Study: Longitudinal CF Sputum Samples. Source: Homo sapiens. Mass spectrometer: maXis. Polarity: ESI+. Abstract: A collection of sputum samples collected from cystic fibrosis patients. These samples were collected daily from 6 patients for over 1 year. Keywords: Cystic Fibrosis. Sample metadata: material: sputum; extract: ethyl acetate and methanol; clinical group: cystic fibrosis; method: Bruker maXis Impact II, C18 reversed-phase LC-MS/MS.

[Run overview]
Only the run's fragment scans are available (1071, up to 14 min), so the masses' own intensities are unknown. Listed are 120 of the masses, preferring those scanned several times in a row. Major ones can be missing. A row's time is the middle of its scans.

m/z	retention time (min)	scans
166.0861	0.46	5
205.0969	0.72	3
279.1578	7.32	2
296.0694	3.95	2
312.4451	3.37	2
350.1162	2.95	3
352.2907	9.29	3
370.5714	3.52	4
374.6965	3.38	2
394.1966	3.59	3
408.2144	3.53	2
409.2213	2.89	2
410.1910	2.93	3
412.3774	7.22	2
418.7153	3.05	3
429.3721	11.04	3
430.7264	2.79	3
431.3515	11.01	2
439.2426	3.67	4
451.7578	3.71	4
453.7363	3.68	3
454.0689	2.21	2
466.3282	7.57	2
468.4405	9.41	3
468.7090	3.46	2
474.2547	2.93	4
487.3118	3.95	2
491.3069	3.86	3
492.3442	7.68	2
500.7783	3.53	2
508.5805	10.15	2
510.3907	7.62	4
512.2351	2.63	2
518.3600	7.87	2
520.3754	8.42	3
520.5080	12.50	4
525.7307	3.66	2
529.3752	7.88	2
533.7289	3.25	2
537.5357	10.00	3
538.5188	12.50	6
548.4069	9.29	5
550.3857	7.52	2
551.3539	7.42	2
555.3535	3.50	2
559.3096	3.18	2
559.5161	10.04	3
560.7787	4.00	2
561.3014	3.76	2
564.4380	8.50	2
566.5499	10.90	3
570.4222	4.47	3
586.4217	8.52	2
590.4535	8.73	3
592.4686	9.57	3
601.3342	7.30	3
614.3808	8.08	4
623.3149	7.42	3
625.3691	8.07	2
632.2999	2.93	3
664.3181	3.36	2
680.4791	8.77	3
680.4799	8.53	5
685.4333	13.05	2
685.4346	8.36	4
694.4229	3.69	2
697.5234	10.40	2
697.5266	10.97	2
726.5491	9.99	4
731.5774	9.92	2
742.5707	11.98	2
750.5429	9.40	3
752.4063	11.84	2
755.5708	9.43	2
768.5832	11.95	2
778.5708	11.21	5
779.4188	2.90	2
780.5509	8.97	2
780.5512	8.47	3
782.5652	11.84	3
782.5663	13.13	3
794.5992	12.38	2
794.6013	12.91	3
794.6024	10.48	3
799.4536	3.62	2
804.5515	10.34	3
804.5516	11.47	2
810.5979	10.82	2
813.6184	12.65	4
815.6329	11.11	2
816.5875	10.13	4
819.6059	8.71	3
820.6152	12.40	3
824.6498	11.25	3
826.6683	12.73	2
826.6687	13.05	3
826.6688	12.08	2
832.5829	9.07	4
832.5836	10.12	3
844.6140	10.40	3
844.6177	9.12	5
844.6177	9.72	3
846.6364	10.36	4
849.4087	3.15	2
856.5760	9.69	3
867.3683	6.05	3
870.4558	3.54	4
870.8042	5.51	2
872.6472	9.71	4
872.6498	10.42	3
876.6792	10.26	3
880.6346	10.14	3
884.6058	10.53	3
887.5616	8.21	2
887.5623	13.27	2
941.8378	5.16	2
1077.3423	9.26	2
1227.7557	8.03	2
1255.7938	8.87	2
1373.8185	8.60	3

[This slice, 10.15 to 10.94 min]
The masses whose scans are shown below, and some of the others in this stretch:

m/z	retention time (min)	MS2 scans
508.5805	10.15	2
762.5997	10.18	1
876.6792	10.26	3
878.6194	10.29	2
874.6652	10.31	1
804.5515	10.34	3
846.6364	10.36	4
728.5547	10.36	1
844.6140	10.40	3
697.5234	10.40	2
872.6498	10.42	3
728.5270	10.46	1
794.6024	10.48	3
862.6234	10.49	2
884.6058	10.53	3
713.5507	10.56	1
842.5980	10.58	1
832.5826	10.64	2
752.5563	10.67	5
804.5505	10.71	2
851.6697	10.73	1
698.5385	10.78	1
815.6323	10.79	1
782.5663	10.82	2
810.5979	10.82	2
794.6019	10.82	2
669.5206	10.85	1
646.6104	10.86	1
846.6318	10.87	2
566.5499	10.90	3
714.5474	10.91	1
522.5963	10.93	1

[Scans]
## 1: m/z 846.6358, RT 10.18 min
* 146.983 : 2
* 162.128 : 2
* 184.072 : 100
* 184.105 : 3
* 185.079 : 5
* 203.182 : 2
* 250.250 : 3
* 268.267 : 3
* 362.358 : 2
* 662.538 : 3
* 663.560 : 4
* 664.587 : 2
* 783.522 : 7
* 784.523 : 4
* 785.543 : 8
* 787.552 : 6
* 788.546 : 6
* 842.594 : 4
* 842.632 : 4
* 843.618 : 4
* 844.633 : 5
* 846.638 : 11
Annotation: Best ion formula, uncertain: C50H89NO7P+.

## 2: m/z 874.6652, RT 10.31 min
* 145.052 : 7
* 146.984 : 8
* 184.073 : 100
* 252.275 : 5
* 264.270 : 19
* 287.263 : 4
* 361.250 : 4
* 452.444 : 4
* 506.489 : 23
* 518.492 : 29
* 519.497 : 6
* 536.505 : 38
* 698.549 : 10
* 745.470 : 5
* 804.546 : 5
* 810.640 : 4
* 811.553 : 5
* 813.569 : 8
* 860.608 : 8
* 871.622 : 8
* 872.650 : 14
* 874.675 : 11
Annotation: Likely the lipid PC O-44:7 (C52H92NO7P, [M+H]+). Estimated probability 0.74.
Peak assignments:
- 146.984 C4H4O4P+
- 361.250 C19H38O4P+
- 518.492 C34H64NO2+
- 536.505 C34H66NO3+
- 698.549 C40H77NO6P+
- 810.640 C47H89NO7P+ (loss of C5H4)
- 874.675 C52H93NO7P+ precursor

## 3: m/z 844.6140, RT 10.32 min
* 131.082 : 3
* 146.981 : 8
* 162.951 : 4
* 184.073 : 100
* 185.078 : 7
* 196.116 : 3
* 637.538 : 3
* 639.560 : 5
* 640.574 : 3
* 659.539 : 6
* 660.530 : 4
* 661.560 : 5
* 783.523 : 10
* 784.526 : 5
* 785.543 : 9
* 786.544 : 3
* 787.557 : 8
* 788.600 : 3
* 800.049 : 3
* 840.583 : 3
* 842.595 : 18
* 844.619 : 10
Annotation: Best ion formula, uncertain: C48H88NNaO7P+. Estimated probability 0.52.
Peak assignments:
- 785.543 C45H79NaO7P+ (loss of C3H9N)
- 844.619 C48H88NNaO7P+ precursor

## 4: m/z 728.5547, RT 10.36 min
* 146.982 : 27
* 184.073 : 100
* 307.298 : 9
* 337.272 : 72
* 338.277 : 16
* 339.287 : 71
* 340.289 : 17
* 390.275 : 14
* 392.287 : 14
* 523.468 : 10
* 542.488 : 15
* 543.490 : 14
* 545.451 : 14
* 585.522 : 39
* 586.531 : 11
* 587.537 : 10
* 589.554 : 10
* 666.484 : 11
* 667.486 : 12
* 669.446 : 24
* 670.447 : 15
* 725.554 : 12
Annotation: Best ion formula, uncertain: C41H79NO7P+. Estimated probability 0.80.
Peak assignments:
- 337.272 C21H37O3+
- 390.275 C20H41NO4P+
- 585.522 C39H69O3+
- 586.531 C35H73NO3P+
- 587.537 C39H71O3+
- 589.554 C39H73O3+
- 666.484 C38H69NO6P+

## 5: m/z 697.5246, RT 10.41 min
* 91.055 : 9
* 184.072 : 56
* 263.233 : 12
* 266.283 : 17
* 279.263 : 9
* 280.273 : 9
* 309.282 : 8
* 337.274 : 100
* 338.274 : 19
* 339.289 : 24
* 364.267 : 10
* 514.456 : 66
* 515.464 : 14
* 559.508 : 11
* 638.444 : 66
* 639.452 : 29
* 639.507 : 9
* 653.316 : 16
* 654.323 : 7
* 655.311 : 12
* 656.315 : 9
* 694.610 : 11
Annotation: A weak lead: SM 32:1;O2, C37H75N2O6P, [M+Na]+. This scan alone may not settle the call. Estimated probability 0.69.
Peak assignments:
- 91.055 C7H7+
- 263.233 C13H31N2O3+
- 266.283 C18H36N+
- 639.507 C36H73NaO5P+ (loss of CH2N2O)

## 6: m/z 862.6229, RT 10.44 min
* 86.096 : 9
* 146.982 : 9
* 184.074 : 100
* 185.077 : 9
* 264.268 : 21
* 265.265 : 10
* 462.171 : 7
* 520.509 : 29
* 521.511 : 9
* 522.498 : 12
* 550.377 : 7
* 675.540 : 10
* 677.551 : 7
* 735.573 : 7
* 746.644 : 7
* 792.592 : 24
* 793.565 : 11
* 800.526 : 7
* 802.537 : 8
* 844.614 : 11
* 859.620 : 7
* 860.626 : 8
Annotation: Neutral losses: H2O to 844.614. Low-mass fragments fit 86.096 C5H12N+.

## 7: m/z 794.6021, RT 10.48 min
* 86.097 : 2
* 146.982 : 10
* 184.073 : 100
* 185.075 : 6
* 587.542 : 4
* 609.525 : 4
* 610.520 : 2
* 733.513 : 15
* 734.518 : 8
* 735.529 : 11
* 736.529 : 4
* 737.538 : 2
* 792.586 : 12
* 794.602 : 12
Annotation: Best ion formula, uncertain: C46H85NO7P+. Estimated probability 0.63. Likely class: Glycerophospholipids.
Peak assignments:
- 587.542 C39H71O3+
- 609.525 C41H69O3+
- 794.602 C46H85NO7P+ precursor

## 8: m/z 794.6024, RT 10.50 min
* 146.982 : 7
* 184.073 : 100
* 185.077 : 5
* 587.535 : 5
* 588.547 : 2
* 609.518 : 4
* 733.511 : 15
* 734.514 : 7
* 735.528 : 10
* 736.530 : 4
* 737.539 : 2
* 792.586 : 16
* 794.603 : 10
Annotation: Best ion formula, uncertain: C46H85NO7P+. Estimated probability 0.63. Likely class: Glycerophospholipids.

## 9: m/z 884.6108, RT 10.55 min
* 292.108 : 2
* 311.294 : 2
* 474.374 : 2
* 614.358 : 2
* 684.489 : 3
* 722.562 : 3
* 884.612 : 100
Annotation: A weak lead: PC 44:9, C52H86NO8P, [M+H]+. This scan alone may not settle the call. Estimated probability 0.65.
Peak assignments:
- 311.294 C20H39O2+
- 474.374 C33H48NO+
- 684.489 C42H69O5P+•
- 722.562 C46H77NO3P+
- 884.612 C52H87NO8P+ precursor

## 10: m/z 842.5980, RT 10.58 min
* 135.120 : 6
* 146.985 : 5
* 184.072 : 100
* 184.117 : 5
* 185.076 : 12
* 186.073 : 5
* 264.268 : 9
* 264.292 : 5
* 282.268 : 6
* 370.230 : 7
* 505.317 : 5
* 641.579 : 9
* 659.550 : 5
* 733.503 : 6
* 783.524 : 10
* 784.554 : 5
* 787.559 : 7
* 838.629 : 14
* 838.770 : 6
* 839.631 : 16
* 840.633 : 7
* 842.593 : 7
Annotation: Best ion formula, uncertain: C48H86NNaO7P+. This ion alone may not settle the call. Estimated probability 0.84.
Peak assignments:
- 264.268 C18H34N+
- 787.559 C45H81NaO7P+ (loss of C3H5N)

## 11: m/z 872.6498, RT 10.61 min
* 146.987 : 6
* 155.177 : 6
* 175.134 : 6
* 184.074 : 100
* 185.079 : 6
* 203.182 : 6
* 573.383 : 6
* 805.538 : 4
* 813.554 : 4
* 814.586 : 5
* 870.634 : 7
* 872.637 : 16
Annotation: Best ion formula, uncertain: C52H91NO7P+. This scan alone may not settle the call. Estimated probability 0.72.

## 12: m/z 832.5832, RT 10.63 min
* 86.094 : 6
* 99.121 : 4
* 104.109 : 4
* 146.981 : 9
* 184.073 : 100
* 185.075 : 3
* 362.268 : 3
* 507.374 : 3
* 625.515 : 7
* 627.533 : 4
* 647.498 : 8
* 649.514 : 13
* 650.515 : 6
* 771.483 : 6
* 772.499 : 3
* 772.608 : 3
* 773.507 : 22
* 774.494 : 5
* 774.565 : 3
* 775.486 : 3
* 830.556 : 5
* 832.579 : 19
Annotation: Likely formula C48H82NO8P ([M+H]+, ion C48H83NO8P+). Estimated probability 0.92. Likely class: Glycerophospholipids. This scan alone may not settle the call.
Peak assignments:
- 625.515 C34H74O7P+
- 647.498 C36H72O7P+
- 649.514 C36H74O7P+
- 832.579 C48H83NO8P+ precursor

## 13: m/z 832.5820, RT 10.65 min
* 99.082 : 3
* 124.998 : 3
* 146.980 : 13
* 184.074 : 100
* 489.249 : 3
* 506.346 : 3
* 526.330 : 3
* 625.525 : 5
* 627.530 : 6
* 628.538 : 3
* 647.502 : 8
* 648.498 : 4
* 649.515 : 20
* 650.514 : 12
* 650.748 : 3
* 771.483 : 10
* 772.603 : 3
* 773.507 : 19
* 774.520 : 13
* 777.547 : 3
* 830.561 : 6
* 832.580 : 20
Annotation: Best ion formula, uncertain: C46H84NNaO8P+. Estimated probability 0.61. Likely class: Glycerophospholipids.
Peak assignments:
- 627.530 C39H72NaO4+
- 773.507 C43H75NaO8P+ (loss of C3H9N)
- 774.520 C43H76NaO8P+•
- 832.580 C46H84NNaO8P+ precursor

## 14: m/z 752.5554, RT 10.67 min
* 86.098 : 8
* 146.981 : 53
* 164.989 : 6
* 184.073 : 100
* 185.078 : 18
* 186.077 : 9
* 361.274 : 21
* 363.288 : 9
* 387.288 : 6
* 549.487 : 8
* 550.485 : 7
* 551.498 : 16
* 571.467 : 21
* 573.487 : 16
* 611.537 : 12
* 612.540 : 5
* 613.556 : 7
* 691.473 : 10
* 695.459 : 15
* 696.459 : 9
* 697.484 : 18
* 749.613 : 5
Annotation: Ion formula C43H79NO7P+; adduct and structure open.

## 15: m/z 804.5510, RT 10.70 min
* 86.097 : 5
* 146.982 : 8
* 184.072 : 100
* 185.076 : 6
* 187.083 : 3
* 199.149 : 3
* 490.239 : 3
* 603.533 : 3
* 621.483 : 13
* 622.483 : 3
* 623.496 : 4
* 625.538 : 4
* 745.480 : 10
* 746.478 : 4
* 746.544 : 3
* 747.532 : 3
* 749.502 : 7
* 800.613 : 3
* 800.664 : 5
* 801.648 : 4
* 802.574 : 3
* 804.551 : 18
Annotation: Ion formula C46H79NO8P+; adduct and structure open. Estimated probability 0.96. Likely class: Glycerophospholipids. This scan alone may not settle the call.
Peak assignments:
- 86.097 C5H12N+
- 621.483 C34H70O7P+
- 745.480 C43H70O8P+ (loss of C3H9N)
- 804.551 C46H79NO8P+ precursor

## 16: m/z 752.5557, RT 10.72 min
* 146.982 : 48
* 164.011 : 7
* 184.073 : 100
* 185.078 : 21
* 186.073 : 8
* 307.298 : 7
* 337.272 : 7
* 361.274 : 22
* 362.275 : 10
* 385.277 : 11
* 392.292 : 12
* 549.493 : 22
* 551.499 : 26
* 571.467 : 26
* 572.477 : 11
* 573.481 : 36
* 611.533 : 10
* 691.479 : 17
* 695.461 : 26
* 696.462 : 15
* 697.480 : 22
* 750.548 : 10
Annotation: Ion formula C43H79NO7P+; adduct and structure open. This scan alone may not settle the call.

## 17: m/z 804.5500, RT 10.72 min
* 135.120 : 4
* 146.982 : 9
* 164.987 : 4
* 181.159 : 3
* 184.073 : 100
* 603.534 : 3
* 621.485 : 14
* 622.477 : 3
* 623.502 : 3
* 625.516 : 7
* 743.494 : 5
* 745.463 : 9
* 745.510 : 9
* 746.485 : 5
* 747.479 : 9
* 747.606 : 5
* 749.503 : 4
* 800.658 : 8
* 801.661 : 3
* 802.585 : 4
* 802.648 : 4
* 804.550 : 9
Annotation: Likely the lipid PC 38:7 (C46H78NO8P, [M+H]+). Estimated probability 0.74.
Peak assignments:
- 621.485 C34H70O7P+
- 804.550 C46H79NO8P+ precursor

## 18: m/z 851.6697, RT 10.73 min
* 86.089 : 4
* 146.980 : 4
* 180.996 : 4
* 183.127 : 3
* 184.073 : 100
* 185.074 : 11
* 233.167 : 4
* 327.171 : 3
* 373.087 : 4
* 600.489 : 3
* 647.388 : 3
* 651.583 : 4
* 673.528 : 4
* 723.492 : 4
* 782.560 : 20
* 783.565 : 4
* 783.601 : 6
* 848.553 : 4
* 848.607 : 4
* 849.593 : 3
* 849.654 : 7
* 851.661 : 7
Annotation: Lipid PC O-42:5 (C50H92NO7P, [M+H]+); chains and positions are not fixed. What was isolated is the M+1 isotope of that ion. Estimated probability 0.93.

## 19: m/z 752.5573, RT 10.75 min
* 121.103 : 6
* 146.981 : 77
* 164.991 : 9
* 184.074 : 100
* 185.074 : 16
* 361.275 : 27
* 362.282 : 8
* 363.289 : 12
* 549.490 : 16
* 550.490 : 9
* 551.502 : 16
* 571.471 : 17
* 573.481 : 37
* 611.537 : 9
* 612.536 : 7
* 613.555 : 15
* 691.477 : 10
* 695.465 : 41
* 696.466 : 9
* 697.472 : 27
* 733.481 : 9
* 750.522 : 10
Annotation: Ion formula C43H79NO7P+; adduct and structure open. Estimated probability 0.92. Likely class: Glycerophospholipids. This scan alone may not settle the call.
Peak assignments:
- 361.275 C23H37O3+
- 362.282 C19H41NO3P+
- 363.289 C23H39O3+
- 551.502 C35H67O4+
- 571.471 C37H63O4+
- 611.537 C41H71O3+
- 612.536 C40H70NO3+
- 613.555 C41H73O3+

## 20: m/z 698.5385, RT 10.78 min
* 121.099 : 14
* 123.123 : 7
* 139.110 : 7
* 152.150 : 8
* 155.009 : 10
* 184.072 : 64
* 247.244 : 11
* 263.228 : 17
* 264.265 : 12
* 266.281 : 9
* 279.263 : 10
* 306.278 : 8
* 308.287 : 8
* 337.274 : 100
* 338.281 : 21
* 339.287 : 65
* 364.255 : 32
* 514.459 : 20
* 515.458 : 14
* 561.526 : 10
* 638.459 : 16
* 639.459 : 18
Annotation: Unassigned.

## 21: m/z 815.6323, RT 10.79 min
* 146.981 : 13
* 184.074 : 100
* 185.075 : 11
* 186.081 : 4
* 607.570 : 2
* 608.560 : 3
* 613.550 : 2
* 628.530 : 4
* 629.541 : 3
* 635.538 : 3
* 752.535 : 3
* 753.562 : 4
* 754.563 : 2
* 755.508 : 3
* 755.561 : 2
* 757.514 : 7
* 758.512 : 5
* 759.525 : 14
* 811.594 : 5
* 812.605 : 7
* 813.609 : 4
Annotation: Lipid PC 38:2 (C46H88NO8P, [M+H]+); chains and positions are not fixed. What was isolated is the M+1 isotope of that ion. Estimated probability 0.93.

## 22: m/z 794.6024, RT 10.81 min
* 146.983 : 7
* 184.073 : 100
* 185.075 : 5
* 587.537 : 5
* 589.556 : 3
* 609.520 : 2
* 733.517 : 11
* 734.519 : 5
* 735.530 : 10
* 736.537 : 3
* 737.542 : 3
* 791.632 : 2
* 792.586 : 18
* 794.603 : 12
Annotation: Best ion formula, uncertain: C46H85NO7P+. Estimated probability 0.63. Likely class: Glycerophospholipids.
Peak assignments:
- 587.537 C39H71O3+
- 735.530 C43H76O7P+ (loss of C3H9N)
- 794.603 C46H85NO7P+ precursor

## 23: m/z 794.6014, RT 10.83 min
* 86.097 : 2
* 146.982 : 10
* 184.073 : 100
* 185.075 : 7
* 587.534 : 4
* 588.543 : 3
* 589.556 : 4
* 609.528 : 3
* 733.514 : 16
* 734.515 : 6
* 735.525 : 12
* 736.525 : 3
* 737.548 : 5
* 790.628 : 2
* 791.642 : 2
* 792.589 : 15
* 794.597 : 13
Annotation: Best ion formula, uncertain: C46H85NO7P+. Estimated probability 0.63.
Peak assignments:
- 737.548 C43H78O7P+ (loss of C3H7N)
- 794.597 C46H85NO7P+ precursor

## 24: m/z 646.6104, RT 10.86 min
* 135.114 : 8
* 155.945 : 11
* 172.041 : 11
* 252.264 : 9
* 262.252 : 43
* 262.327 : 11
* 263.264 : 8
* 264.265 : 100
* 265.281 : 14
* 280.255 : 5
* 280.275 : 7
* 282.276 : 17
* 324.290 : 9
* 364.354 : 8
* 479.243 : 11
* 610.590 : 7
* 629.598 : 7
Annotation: Ion formula C42H80NO3+; adduct and structure open. This scan alone may not settle the call. Much of the strong signal is not assigned to this ion.

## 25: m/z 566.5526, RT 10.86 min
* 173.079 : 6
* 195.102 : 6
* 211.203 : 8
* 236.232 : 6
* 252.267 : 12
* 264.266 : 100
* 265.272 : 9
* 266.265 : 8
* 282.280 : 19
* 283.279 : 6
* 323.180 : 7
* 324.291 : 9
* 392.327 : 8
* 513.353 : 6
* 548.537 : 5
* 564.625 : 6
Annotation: Best ion formula, uncertain: C36H72NO3+. This scan alone may not settle the call.

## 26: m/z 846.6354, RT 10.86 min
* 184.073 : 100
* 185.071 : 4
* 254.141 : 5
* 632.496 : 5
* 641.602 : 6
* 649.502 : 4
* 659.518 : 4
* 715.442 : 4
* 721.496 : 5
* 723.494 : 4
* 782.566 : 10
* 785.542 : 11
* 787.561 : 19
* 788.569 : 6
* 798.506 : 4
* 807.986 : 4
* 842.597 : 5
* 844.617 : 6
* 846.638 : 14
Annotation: A weak lead: PC O-42:7, C50H88NO7P, [M+H]+. This scan alone may not settle the call. Estimated probability 0.69.
Peak assignments:
- 659.518 C41H72O4P+
- 787.561 C47H80O7P+ (loss of C3H9N)
- 846.638 C50H89NO7P+ precursor

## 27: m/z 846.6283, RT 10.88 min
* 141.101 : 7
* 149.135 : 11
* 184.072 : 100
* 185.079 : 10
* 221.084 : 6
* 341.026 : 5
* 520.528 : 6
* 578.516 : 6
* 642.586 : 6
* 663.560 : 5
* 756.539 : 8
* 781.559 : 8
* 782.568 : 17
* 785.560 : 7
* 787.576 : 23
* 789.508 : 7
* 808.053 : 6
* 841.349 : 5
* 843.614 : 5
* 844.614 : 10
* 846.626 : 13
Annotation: Best ion formula, uncertain: C48H90NNaO7P+. This ion alone may not settle the call. Estimated probability 0.71.
Peak assignments:
- 578.516 C36H68NO4+
- 846.626 C48H90NNaO7P+ precursor

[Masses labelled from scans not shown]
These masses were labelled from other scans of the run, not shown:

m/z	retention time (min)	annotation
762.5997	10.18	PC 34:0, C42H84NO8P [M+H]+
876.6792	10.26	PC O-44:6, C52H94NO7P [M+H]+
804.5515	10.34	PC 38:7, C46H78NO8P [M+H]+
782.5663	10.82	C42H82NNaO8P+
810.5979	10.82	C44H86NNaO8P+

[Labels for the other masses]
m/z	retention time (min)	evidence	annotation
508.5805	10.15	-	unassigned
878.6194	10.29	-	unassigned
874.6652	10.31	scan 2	likely PC O-44:7, C52H92NO7P [M+H]+
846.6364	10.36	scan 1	tentatively C50H89NO7P+
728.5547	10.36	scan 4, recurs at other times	tentatively C41H79NO7P+ (perhaps background, or a peak's tail)
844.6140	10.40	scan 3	tentatively C48H88NNaO7P+
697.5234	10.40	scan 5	tentatively SM 32:1;O2, C37H75N2O6P [M+Na]+
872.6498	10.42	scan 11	tentatively C52H91NO7P+
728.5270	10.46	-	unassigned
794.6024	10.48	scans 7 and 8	tentatively C46H85NO7P+
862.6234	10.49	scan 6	unassigned
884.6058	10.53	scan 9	tentatively PC 44:9, C52H86NO8P [M+H]+
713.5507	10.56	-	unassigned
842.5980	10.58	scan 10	tentatively C48H86NNaO7P+
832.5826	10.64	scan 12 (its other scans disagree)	probably C48H82NO8P [M+H]+
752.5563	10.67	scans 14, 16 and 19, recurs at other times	probably C43H79NO7P+ (perhaps background, or a peak's tail)
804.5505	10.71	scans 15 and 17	likely PC 38:7, C46H78NO8P [M+H]+
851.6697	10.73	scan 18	perhaps an isotope peak of C50H93NO7P+
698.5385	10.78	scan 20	unassigned
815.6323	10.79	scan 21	perhaps an isotope peak of C46H89NO8P+
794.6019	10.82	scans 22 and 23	tentatively C46H85NO7P+
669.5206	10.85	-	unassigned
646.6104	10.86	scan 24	probably C42H80NO3+ (the spectrum may be mixed)
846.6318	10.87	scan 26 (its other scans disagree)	tentatively PC O-42:7, C50H88NO7P [M+H]+
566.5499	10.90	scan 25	tentatively C36H72NO3+
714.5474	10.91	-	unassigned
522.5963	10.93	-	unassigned